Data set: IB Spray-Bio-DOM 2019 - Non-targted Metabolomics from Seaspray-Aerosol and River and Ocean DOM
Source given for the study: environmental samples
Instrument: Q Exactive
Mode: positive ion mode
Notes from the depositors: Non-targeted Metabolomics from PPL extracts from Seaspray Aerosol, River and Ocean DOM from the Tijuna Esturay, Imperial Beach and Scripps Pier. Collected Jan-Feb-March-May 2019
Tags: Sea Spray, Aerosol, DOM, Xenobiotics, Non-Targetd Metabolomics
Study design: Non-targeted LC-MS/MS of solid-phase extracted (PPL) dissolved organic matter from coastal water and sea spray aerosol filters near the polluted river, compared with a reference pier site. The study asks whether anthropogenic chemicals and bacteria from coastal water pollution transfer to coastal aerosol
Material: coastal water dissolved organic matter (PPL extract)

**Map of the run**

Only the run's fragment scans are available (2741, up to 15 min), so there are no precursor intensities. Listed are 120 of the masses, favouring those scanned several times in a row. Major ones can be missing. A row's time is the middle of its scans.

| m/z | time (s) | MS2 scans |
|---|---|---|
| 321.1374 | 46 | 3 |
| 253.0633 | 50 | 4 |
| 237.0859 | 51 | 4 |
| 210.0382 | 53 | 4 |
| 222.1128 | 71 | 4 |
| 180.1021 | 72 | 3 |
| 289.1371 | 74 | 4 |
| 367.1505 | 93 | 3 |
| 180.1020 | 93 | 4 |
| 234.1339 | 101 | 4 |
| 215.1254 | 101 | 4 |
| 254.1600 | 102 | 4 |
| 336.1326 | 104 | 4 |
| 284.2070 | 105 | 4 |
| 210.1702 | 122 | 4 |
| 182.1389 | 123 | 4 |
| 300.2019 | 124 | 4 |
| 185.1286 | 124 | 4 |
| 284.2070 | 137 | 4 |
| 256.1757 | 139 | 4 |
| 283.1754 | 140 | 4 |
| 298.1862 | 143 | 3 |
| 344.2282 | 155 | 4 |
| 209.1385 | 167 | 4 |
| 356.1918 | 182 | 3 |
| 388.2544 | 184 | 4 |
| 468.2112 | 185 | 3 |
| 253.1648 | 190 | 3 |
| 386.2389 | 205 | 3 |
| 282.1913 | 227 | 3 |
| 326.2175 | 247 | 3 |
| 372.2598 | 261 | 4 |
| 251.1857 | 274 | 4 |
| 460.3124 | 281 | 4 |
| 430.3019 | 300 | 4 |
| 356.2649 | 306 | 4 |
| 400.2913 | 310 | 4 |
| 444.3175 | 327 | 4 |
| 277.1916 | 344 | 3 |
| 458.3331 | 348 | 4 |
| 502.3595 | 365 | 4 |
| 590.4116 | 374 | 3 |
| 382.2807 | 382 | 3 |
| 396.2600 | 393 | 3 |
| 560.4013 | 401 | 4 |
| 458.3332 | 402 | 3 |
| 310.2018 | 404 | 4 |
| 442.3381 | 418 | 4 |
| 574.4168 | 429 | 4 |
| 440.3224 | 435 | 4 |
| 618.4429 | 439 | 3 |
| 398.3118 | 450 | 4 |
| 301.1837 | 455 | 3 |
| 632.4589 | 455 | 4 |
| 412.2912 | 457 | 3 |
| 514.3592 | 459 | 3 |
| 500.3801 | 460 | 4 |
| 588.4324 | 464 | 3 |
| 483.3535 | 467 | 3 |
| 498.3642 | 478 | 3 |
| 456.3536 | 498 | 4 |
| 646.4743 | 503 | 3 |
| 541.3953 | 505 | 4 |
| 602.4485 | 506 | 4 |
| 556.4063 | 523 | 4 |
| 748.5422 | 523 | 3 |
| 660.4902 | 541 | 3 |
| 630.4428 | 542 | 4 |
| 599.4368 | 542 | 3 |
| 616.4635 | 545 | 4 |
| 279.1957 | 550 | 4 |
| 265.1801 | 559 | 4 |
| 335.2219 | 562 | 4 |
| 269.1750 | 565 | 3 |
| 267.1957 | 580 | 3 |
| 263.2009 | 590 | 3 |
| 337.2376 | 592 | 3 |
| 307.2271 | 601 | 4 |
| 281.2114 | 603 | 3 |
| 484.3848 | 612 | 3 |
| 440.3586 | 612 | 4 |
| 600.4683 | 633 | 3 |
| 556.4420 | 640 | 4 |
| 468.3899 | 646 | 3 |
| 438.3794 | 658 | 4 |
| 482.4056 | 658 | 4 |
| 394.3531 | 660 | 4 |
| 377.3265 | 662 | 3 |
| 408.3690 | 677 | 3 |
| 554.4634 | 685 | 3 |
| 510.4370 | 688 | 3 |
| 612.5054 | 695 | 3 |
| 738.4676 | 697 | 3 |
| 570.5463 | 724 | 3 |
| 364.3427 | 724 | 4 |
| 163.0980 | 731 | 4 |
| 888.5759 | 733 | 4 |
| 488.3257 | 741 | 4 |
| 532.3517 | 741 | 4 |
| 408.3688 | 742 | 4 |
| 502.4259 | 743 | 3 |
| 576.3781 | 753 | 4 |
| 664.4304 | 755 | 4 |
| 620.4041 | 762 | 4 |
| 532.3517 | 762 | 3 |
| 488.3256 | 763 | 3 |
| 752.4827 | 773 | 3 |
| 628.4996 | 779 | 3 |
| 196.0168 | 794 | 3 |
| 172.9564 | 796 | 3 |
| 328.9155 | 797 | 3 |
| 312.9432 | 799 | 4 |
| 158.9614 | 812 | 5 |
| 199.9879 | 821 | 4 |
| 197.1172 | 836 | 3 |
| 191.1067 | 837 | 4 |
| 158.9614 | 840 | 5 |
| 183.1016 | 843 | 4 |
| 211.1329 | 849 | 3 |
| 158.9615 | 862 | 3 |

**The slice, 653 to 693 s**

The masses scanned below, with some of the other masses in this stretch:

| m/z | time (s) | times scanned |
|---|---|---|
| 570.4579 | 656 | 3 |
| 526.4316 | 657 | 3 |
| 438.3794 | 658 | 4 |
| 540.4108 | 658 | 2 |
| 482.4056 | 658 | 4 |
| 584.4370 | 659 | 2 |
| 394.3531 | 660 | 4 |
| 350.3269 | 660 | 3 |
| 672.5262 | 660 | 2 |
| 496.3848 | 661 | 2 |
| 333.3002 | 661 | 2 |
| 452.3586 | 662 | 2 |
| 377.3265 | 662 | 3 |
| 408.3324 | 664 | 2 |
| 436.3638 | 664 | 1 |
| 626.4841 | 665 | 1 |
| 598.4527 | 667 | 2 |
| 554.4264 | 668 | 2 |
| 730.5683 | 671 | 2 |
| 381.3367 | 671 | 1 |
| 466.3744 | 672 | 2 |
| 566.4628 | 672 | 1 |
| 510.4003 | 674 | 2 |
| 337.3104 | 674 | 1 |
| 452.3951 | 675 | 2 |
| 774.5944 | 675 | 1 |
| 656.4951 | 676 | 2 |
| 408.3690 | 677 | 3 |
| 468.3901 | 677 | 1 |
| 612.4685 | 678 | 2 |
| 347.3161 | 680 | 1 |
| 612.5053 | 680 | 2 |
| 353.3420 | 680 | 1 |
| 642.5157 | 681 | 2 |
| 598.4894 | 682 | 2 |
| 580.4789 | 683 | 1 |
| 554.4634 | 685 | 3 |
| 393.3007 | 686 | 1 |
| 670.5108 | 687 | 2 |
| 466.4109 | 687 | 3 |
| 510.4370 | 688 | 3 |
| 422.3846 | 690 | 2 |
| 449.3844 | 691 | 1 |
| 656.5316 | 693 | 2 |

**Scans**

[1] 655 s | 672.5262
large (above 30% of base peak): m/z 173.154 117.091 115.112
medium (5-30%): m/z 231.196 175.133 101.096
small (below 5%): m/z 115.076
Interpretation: Likely formula C34H70O11 ([M+NH4]+, ion C34H74NO11+). Likely class: Organooxygen compounds.
Peak assignments:
- 101.096: C6H13O+
- 115.076: C6H11O2+
- 115.112: C7H15O+
- 117.091: C6H13O2+
- 173.154: C10H21O2+
- 175.133: C9H19O3+
- 231.196: C13H27O3+
Structure candidates for C34H70O11 [M+NH4]+, most likely first:
- CCCCOC(C)COC(C)COC(C)COC(C)COC(C)COC(C)COC(C)COC(C)COC(C)COC(C)CO (0.15)
- CCCCOCC(C)OCC(C)OCC(C)OCC(C)OCC(C)OCC(C)OCC(C)OCC(C)OCC(C)OCC(C)O (in silico) (0.12)
- none of these (0.73)

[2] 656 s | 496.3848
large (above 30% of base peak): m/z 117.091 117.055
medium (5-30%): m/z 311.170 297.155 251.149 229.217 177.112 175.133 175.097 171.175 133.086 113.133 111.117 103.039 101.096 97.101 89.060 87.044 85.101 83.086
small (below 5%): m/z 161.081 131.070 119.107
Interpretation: Likely formula C25H50O8 ([M+NH4]+, ion C25H54NO8+).
Peak assignments:
- 83.086: C6H11+
- 85.101: C6H13+
- 87.044: C4H7O2+
- 89.060: C4H9O2+
- 97.101: C7H13+
- 101.096: C6H13O+
- 103.039: C4H7O3+
- 111.117: C8H15+
- 113.133: C8H17+
- 117.055: C5H9O3+
- 117.091: C6H13O2+
- 119.107: C6H15O2+
- 131.070: C6H11O3+
- 161.081: C7H13O4+
- 171.175: C11H23O+
- 175.097: C8H15O4+
- 175.133: C9H19O3+
- 177.112: C8H17O4+
- 229.217: C14H29O2+
- 251.149: C11H23O6+
- 297.155: C12H25O8+ (loss of C13H29N)
- 311.170: C13H27O8+ (loss of C12H27N)

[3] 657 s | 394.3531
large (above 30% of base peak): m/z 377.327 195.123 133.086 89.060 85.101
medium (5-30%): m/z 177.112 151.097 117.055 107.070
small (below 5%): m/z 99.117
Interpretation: Likely formula C21H44O5 ([M+NH4]+, ion C21H48NO5+). Likely class: Organooxygen compounds.
Peak assignments:
- 85.101: C6H13+
- 99.117: C7H15+
- 107.070: C4H11O3+
- 117.055: C5H9O3+
- 151.097: C6H15O4+
- 195.123: C8H19O5+ (loss of C13H29N)
- 377.327: C21H45O5+ (loss of NH3)
Structure candidates for C21H44O5 [M+NH4]+, most likely first:
- 2-[2-[2-(2-tridecoxyethoxy)ethoxy]ethoxy]ethanol, CCCCCCCCCCCCCOCCOCCOCCOCCO (0.13)
- 2-[2-[2-(2-tridecan-7-yloxyethoxy)ethoxy]ethoxy]ethanol, CCCCCCC(CCCCCC)OCCOCCOCCOCCO (0.06)
- CCCCCCCCCCCC(C)OCCOCCOCCOCCO (in silico) (0.04)
- none of these (0.77)

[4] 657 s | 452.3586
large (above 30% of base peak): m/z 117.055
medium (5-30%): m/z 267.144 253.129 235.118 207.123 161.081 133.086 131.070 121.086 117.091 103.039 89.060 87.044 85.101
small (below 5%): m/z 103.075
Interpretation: Likely formula C23H46O7 ([M+NH4]+, ion C23H50NO7+).
Peak assignments:
- 85.101: C6H13+
- 87.044: C4H7O2+
- 89.060: C4H9O2+
- 103.039: C4H7O3+
- 103.075: C5H11O2+
- 117.055: C5H9O3+
- 117.091: C6H13O2+
- 121.086: C5H13O3+
- 131.070: C6H11O3+
- 161.081: C7H13O4+
- 207.123: C9H19O5+
- 235.118: C10H19O6+
- 253.129: C10H21O7+ (loss of C13H29N)
- 267.144: C11H23O7+ (loss of C12H27N)

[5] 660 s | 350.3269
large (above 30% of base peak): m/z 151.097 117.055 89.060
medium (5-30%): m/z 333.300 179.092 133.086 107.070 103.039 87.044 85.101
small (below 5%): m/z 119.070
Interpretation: Likely formula C19H40O4 ([M+NH4]+, ion C19H44NO4+). Likely class: Organooxygen compounds.
Peak assignments:
- 85.101: C6H13+
- 87.044: C4H7O2+
- 103.039: C4H7O3+
- 107.070: C4H11O3+
- 117.055: C5H9O3+
- 119.070: C5H11O3+
- 151.097: C6H15O4+ (loss of C13H29N)
- 333.300: C19H41O4+ (loss of NH3)
Structure candidates for C19H40O4 [M+NH4]+, most likely first:
- 2-[2-(2-tridecoxyethoxy)ethoxy]ethanol, CCCCCCCCCCCCCOCCOCCOCCO (0.48)
- none of these (0.52)

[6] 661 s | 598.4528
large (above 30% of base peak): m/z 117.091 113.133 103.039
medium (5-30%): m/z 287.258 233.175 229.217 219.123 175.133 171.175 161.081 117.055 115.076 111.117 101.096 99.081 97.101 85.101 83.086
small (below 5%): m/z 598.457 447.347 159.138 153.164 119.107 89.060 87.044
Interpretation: Likely formula C30H60O10 ([M+NH4]+, ion C30H64NO10+).
Peak assignments:
- 83.086: C6H11+
- 85.101: C6H13+
- 87.044: C4H7O2+
- 89.060: C4H9O2+
- 97.101: C7H13+
- 99.081: C6H11O+
- 101.096: C6H13O+
- 103.039: C4H7O3+
- 111.117: C8H15+
- 113.133: C8H17+
- 115.076: C6H11O2+
- 117.055: C5H9O3+
- 117.091: C6H13O2+
- 119.107: C6H15O2+
- 153.164: C11H21+
- 159.138: C9H19O2+
- 161.081: C7H13O4+
- 171.175: C11H23O+
- 175.133: C9H19O3+
- 219.123: C10H19O5+
- 229.217: C14H29O2+
- 233.175: C12H25O4+
- 287.258: C17H35O3+
- 598.457: precursor

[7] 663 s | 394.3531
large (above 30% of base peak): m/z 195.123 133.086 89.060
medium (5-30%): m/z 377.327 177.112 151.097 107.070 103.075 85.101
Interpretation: Likely formula C21H44O5 ([M+NH4]+, ion C21H48NO5+). Likely class: Organooxygen compounds.
Peak assignments:
- 85.101: C6H13+
- 103.075: C5H11O2+
- 107.070: C4H11O3+
- 151.097: C6H15O4+
- 195.123: C8H19O5+ (loss of C13H29N)
- 377.327: C21H45O5+ (loss of NH3)
Structure candidates for C21H44O5 [M+NH4]+, most likely first:
- 2-[2-[2-(2-tridecoxyethoxy)ethoxy]ethoxy]ethanol, CCCCCCCCCCCCCOCCOCCOCCOCCO (0.13)
- 2-[2-[2-(2-tridecan-7-yloxyethoxy)ethoxy]ethoxy]ethanol, CCCCCCC(CCCCCC)OCCOCCOCCOCCO (0.06)
- CCCCCCCCCCCC(C)OCCOCCOCCOCCO (in silico) (0.04)
- none of these (0.77)

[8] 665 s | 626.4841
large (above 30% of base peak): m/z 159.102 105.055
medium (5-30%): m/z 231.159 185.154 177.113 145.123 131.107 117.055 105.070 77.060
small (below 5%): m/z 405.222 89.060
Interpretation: Tentative composition C32H68NO10+. The call may need more than this one scan.
Peak assignments:
- 77.060: C3H9O2+
- 89.060: C4H9O2+
- 105.055: C4H9O3+
- 105.070: C8H9+
- 117.055: C5H9O3+
- 131.107: C7H15O2+
- 145.123: C8H17O2+
- 159.102: C8H15O3+
- 177.113: C8H17O4+
- 185.154: C11H21O2+
- 231.159: C12H23O4+
Structure candidates, most likely first:
- C=COCCOCCOCCOCCOCCOCCOCCOCCOCCOCCCCCCCCCCCC as [M+NH4]+ (0.10)
- CCCCCCCCCCCCOCCOCCOCCOCCOCCOCCOCCOCCOCCOCCN as [M+H]+ (0.04)
- none of these (0.86)

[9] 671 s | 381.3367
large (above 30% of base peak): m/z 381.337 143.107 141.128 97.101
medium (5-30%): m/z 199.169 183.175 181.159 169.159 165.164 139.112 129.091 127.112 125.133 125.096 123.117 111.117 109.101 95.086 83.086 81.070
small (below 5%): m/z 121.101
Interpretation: Tentative composition C24H45O3+.
Peak assignments:
- 81.070: C6H9+
- 83.086: C6H11+
- 95.086: C7H11+
- 97.101: C7H13+
- 109.101: C8H13+
- 111.117: C8H15+
- 121.101: C9H13+
- 123.117: C9H15+
- 125.096: C8H13O+
- 125.133: C9H17+
- 127.112: C8H15O+
- 129.091: C7H13O2+
- 139.112: C9H15O+
- 141.128: C9H17O+
- 143.107: C8H15O2+
- 165.164: C12H21+
- 169.159: C11H21O+
- 181.159: C12H21O+
- 183.175: C12H23O+ (loss of C12H22O2)
- 199.169: C12H23O2+ (loss of C12H22O)
- 381.337: precursor

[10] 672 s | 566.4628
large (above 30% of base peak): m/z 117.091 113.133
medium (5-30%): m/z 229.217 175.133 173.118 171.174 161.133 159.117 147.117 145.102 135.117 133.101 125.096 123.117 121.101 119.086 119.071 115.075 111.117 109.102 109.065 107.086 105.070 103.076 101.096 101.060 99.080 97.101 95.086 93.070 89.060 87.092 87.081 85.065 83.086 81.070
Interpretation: Ion formula C30H64NO8+; adduct and structure open. Another ion of the same compound would help confirm this.
Peak assignments:
- 81.070: C6H9+
- 83.086: C6H11+
- 85.065: C5H9O+
- 87.081: C5H11O+
- 93.070: C7H9+
- 95.086: C7H11+
- 97.101: C7H13+
- 99.080: C6H11O+
- 101.060: C5H9O2+
- 101.096: C6H13O+
- 103.076: C5H11O2+
- 105.070: C8H9+
- 107.086: C8H11+
- 109.065: C7H9O+
- 109.102: C8H13+
- 111.117: C8H15+
- 113.133: C8H17+
- 115.075: C6H11O2+
- 117.091: C6H13O2+
- 119.071: C5H11O3+
- 119.086: C9H11+
- 121.101: C9H13+
- 123.117: C9H15+
- 125.096: C8H13O+
- 135.117: C10H15+
- 145.102: C11H13+
- 147.117: C11H15+
- 159.117: C12H15+
- 161.133: C12H17+
- 171.174: C11H23O+
- 173.118: C9H17O3+
- 175.133: C9H19O3+
- 229.217: C14H29O2+

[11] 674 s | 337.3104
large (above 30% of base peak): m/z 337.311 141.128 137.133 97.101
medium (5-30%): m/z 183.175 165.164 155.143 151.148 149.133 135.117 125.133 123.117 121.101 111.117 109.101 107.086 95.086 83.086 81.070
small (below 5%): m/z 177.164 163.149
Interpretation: Ion formula C22H41O2+; adduct and structure open.
Peak assignments:
- 81.070: C6H9+
- 83.086: C6H11+
- 95.086: C7H11+
- 97.101: C7H13+
- 107.086: C8H11+
- 109.101: C8H13+
- 111.117: C8H15+
- 121.101: C9H13+
- 123.117: C9H15+
- 125.133: C9H17+
- 135.117: C10H15+
- 137.133: C10H17+
- 141.128: C9H17O+ (loss of C13H24O)
- 149.133: C11H17+ (loss of C11H24O2)
- 151.148: C11H19+ (loss of C11H22O2)
- 155.143: C10H19O+ (loss of C12H22O)
- 163.149: C12H19+ (loss of C10H22O2)
- 165.164: C12H21+ (loss of C10H20O2)
- 177.164: C13H21+ (loss of C9H20O2)
- 183.175: C12H23O+ (loss of C10H18O)
- 337.311: precursor

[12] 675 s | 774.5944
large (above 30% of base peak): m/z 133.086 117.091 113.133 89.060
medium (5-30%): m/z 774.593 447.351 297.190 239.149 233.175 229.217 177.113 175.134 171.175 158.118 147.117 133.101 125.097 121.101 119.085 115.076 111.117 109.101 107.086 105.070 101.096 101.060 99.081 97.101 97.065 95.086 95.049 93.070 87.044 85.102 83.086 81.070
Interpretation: [M+NH4]+ of C39H80O13; a weak lead is CCCCCCCCCCCCCCCOCCOCCOCCOCCOCCOCCOCCOCCOCCOCCOCCOCCO or something close to it. Likely class: Organooxygen compounds.
Peak assignments:
- 81.070: C6H9+
- 83.086: C6H11+
- 85.102: C6H13+
- 87.044: C4H7O2+
- 89.060: C4H9O2+
- 93.070: C7H9+
- 95.049: C6H7O+
- 95.086: C7H11+
- 97.065: C6H9O+
- 97.101: C7H13+
- 99.081: C6H11O+
- 101.060: C5H9O2+
- 101.096: C6H13O+
- 105.070: C8H9+
- 107.086: C8H11+
- 109.101: C8H13+
- 111.117: C8H15+
- 113.133: C8H17+
- 115.076: C6H11O2+
- 117.091: C6H13O2+
- 119.085: C9H11+
- 121.101: C9H13+
- 125.097: C8H13O+
- 147.117: C11H15+
- 158.118: C8H16NO2+
- 171.175: C11H23O+
- 175.134: C9H19O3+
- 177.113: C8H17O4+
- 229.217: C14H29O2+
- 233.175: C12H25O4+
- 239.149: C10H23O6+
- 297.190: C13H29O7+
- 774.593: precursor

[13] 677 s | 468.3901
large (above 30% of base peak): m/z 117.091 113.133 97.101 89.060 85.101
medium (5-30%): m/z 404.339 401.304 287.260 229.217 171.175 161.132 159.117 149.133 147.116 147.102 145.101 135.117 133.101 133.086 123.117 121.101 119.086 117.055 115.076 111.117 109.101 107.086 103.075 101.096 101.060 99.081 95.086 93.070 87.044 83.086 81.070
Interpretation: Likely formula C24H50O7 ([M+NH4]+, ion C24H54NO7+). Likely class: Organooxygen compounds.
Peak assignments:
- 81.070: C6H9+
- 83.086: C6H11+
- 85.101: C6H13+
- 87.044: C4H7O2+
- 93.070: C7H9+
- 95.086: C7H11+
- 97.101: C7H13+
- 99.081: C6H11O+
- 101.060: C5H9O2+
- 101.096: C6H13O+
- 103.075: C5H11O2+
- 107.086: C8H11+
- 109.101: C8H13+
- 111.117: C8H15+
- 113.133: C8H17+
- 115.076: C6H11O2+
- 117.055: C5H9O3+
- 117.091: C6H13O2+
- 119.086: C9H11+
- 121.101: C9H13+
- 123.117: C9H15+
- 135.117: C10H15+
- 145.101: C11H13+
- 147.102: C7H15O3+
- 147.116: C11H15+
- 149.133: C11H17+
- 159.117: C12H15+
- 161.132: C12H17+
- 171.175: C11H23O+
- 229.217: C14H29O2+
Structure candidates for C24H50O7 [M+NH4]+, most likely first:
- CCCCCCCCOCC(C)OCC(C)OCC(C)OCC(C)OCCOCCO (in silico) (0.12)
- Hexaethylene glycol monododecyl ether, CCCCCCCCCCCCOCCOCCOCCOCCOCCOCCO (0.04)
- none of these (0.84)

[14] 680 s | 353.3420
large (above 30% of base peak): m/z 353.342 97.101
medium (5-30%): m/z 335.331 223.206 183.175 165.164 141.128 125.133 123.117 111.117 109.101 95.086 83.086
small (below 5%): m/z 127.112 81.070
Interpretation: Ion formula C23H45O2+; adduct and structure open.
Peak assignments:
- 81.070: C6H9+
- 83.086: C6H11+
- 95.086: C7H11+
- 97.101: C7H13+
- 109.101: C8H13+
- 111.117: C8H15+
- 123.117: C9H15+
- 125.133: C9H17+
- 127.112: C8H15O+
- 141.128: C9H17O+
- 165.164: C12H21+ (loss of C11H24O2)
- 183.175: C12H23O+ (loss of C11H22O)
- 223.206: C15H27O+ (loss of C8H18O)
- 335.331: C23H43O+ (loss of H2O)
- 353.342: precursor

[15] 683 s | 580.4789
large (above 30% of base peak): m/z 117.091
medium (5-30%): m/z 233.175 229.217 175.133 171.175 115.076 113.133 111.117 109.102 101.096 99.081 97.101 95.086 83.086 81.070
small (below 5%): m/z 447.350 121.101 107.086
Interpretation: Ion formula C31H66NO8+; adduct and structure open. Another ion of the same compound would help confirm this.
Peak assignments:
- 81.070: C6H9+
- 83.086: C6H11+
- 95.086: C7H11+
- 97.101: C7H13+
- 99.081: C6H11O+
- 101.096: C6H13O+
- 107.086: C8H11+
- 109.102: C8H13+
- 111.117: C8H15+
- 113.133: C8H17+
- 115.076: C6H11O2+
- 117.091: C6H13O2+
- 121.101: C9H13+
- 171.175: C11H23O+
- 175.133: C9H19O3+
- 229.217: C14H29O2+
- 233.175: C12H25O4+

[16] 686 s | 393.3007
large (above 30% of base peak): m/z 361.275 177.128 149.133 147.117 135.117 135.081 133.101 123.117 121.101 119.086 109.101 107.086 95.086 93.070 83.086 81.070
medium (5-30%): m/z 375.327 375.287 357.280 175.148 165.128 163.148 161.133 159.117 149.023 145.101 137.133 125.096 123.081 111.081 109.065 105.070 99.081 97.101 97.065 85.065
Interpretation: The ion is best explained as C24H41O4+.
Peak assignments:
- 81.070: C6H9+
- 83.086: C6H11+
- 85.065: C5H9O+
- 93.070: C7H9+
- 95.086: C7H11+
- 97.065: C6H9O+
- 97.101: C7H13+
- 99.081: C6H11O+
- 105.070: C8H9+
- 107.086: C8H11+
- 109.065: C7H9O+
- 109.101: C8H13+
- 111.081: C7H11O+
- 119.086: C9H11+
- 121.101: C9H13+
- 123.081: C8H11O+
- 123.117: C9H15+
- 125.096: C8H13O+
- 135.081: C9H11O+
- 135.117: C10H15+
- 137.133: C10H17+
- 145.101: C11H13+
- 147.117: C11H15+
- 149.023: C8H5O3+
- 149.133: C11H17+
- 159.117: C12H15+
- 161.133: C12H17+
- 163.148: C12H19+
- 165.128: C11H17O+
- 175.148: C13H19+
- 177.128: C12H17O+
- 357.280: C24H37O2+ (loss of 2 H2O)
- 361.275: C23H37O3+ (loss of CH4O)

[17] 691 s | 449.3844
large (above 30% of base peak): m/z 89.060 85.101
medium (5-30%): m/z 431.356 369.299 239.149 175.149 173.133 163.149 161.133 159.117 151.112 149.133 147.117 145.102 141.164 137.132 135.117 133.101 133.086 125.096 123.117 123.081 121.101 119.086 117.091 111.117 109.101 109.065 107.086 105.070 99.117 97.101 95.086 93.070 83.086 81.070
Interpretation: Likely formula C25H52O6 ([M+H]+, ion C25H53O6+).
Peak assignments:
- 81.070: C6H9+
- 83.086: C6H11+
- 85.101: C6H13+
- 93.070: C7H9+
- 95.086: C7H11+
- 97.101: C7H13+
- 99.117: C7H15+
- 105.070: C8H9+
- 107.086: C8H11+
- 109.065: C7H9O+
- 109.101: C8H13+
- 111.117: C8H15+
- 117.091: C6H13O2+
- 119.086: C9H11+
- 121.101: C9H13+
- 123.081: C8H11O+
- 123.117: C9H15+
- 125.096: C8H13O+
- 135.117: C10H15+
- 137.132: C10H17+
- 141.164: C10H21+
- 145.102: C11H13+
- 147.117: C11H15+
- 149.133: C11H17+
- 151.112: C10H15O+
- 159.117: C12H15+
- 161.133: C12H17+
- 163.149: C12H19+
- 173.133: C13H17+
- 175.149: C13H19+
- 239.149: C10H23O6+
Structure candidates for C25H52O6 [M+H]+, most likely first:
- CCCCCCCCCCOCC(C)OCC(C)OCC(C)OCC(C)OCC(C)O (in silico) (0.10)
- CCCCCCCCCCOC(C)COC(C)COC(C)COC(C)COC(C)CO (0.09)
- CC(C)CCCC(C)CCCC(C)CCOCCOCCOCCOCCOCCO (0.03)
- none of these (0.78)

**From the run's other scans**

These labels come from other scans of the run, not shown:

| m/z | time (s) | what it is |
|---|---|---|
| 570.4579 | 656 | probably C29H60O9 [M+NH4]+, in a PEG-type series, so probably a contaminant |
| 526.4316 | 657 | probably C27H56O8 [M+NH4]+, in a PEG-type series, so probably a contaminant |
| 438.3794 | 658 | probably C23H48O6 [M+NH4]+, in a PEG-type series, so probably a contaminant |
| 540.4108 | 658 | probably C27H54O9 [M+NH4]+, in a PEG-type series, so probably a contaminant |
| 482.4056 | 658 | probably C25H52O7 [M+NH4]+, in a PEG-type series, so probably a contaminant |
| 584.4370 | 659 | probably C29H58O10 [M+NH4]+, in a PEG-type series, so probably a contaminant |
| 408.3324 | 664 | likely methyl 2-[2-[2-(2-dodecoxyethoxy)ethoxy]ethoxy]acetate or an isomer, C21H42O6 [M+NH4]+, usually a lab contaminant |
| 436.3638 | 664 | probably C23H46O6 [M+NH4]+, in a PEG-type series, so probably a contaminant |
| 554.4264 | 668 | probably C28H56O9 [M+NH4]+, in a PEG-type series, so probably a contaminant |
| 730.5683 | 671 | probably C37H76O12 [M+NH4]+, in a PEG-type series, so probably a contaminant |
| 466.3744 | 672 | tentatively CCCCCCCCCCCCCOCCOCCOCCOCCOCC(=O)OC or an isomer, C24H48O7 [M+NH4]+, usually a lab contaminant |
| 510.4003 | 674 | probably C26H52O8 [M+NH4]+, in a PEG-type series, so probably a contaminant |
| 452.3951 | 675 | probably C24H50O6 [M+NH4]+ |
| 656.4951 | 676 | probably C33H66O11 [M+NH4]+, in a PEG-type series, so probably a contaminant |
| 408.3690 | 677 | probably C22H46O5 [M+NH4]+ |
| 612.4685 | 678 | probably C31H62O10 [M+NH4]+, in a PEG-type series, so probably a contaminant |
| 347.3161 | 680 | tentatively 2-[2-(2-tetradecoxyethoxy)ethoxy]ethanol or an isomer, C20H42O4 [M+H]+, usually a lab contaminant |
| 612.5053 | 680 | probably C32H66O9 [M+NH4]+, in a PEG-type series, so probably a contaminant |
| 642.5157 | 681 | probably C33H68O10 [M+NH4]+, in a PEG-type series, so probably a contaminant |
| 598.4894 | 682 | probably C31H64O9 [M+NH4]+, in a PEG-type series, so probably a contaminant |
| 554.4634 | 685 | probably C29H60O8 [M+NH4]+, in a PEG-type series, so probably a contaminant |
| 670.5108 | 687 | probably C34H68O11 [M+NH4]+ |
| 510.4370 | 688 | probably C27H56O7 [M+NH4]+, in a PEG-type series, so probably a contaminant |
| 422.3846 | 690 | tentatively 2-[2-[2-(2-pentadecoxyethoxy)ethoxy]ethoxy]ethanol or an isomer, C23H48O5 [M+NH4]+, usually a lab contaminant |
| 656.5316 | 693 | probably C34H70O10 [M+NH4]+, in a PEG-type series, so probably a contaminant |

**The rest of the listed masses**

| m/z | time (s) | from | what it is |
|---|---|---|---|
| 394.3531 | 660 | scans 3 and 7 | probably C21H44O5 [M+NH4]+, in a PEG-type series, so probably a contaminant |
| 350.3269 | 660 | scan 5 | probably C19H40O4 [M+NH4]+, in a PEG-type series, so probably a contaminant |
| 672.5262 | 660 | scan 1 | probably C34H70O11 [M+NH4]+ |
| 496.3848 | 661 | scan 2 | probably C25H50O8 [M+NH4]+, in a PEG-type series, so probably a contaminant |
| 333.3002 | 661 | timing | probably [M+H]+ of the molecule that gives 350.3269 (C19H40O4), in a PEG-type series, so probably a contaminant |
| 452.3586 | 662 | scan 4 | probably C23H46O7 [M+NH4]+, in a PEG-type series, so probably a contaminant |
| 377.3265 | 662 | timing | probably [M+H]+ of the molecule that gives 394.3531 (C21H44O5), in a PEG-type series, so probably a contaminant |
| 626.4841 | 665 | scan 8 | tentatively C32H68NO10+ |
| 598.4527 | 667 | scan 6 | probably C30H60O10 [M+NH4]+, in a PEG-type series, so probably a contaminant |
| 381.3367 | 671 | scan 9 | tentatively C24H45O3+ |
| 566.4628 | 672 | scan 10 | probably C30H64NO8+ |
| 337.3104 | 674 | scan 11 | C22H41O2+ |
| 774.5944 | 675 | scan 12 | tentatively CCCCCCCCCCCCCCCOCCOCCOCCOCCOCCOCCOCCOCCOCCOCCOCCOCCO or an isomer, C39H80O13 [M+NH4]+, usually a lab contaminant |
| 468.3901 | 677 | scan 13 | probably C24H50O7 [M+NH4]+, in a PEG-type series, so probably a contaminant |
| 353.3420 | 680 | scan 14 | C23H45O2+ |
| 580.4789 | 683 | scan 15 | probably C31H66NO8+ |
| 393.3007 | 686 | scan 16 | C24H41O4+ |
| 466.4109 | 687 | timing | probably [M+NH4]+ of the molecule that gives 449.3844 (C25H52O6) |
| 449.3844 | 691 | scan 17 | probably C25H52O6 [M+H]+ |

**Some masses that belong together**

- At 660 s, 2 masses probably come from one molecule, C21H44O5, in a PEG-type series, so probably a contaminant: 394.3531 [M+NH4]+ and 377.3265 [M+H]+.
- At 660 s, 2 masses probably come from one molecule, C19H40O4, in a PEG-type series, so probably a contaminant: 350.3269 [M+NH4]+ and 333.3002 [M+H]+.
- At 691 s, 2 masses probably come from one molecule, C25H52O6: 449.3844 [M+H]+ and 466.4109 [M+NH4]+.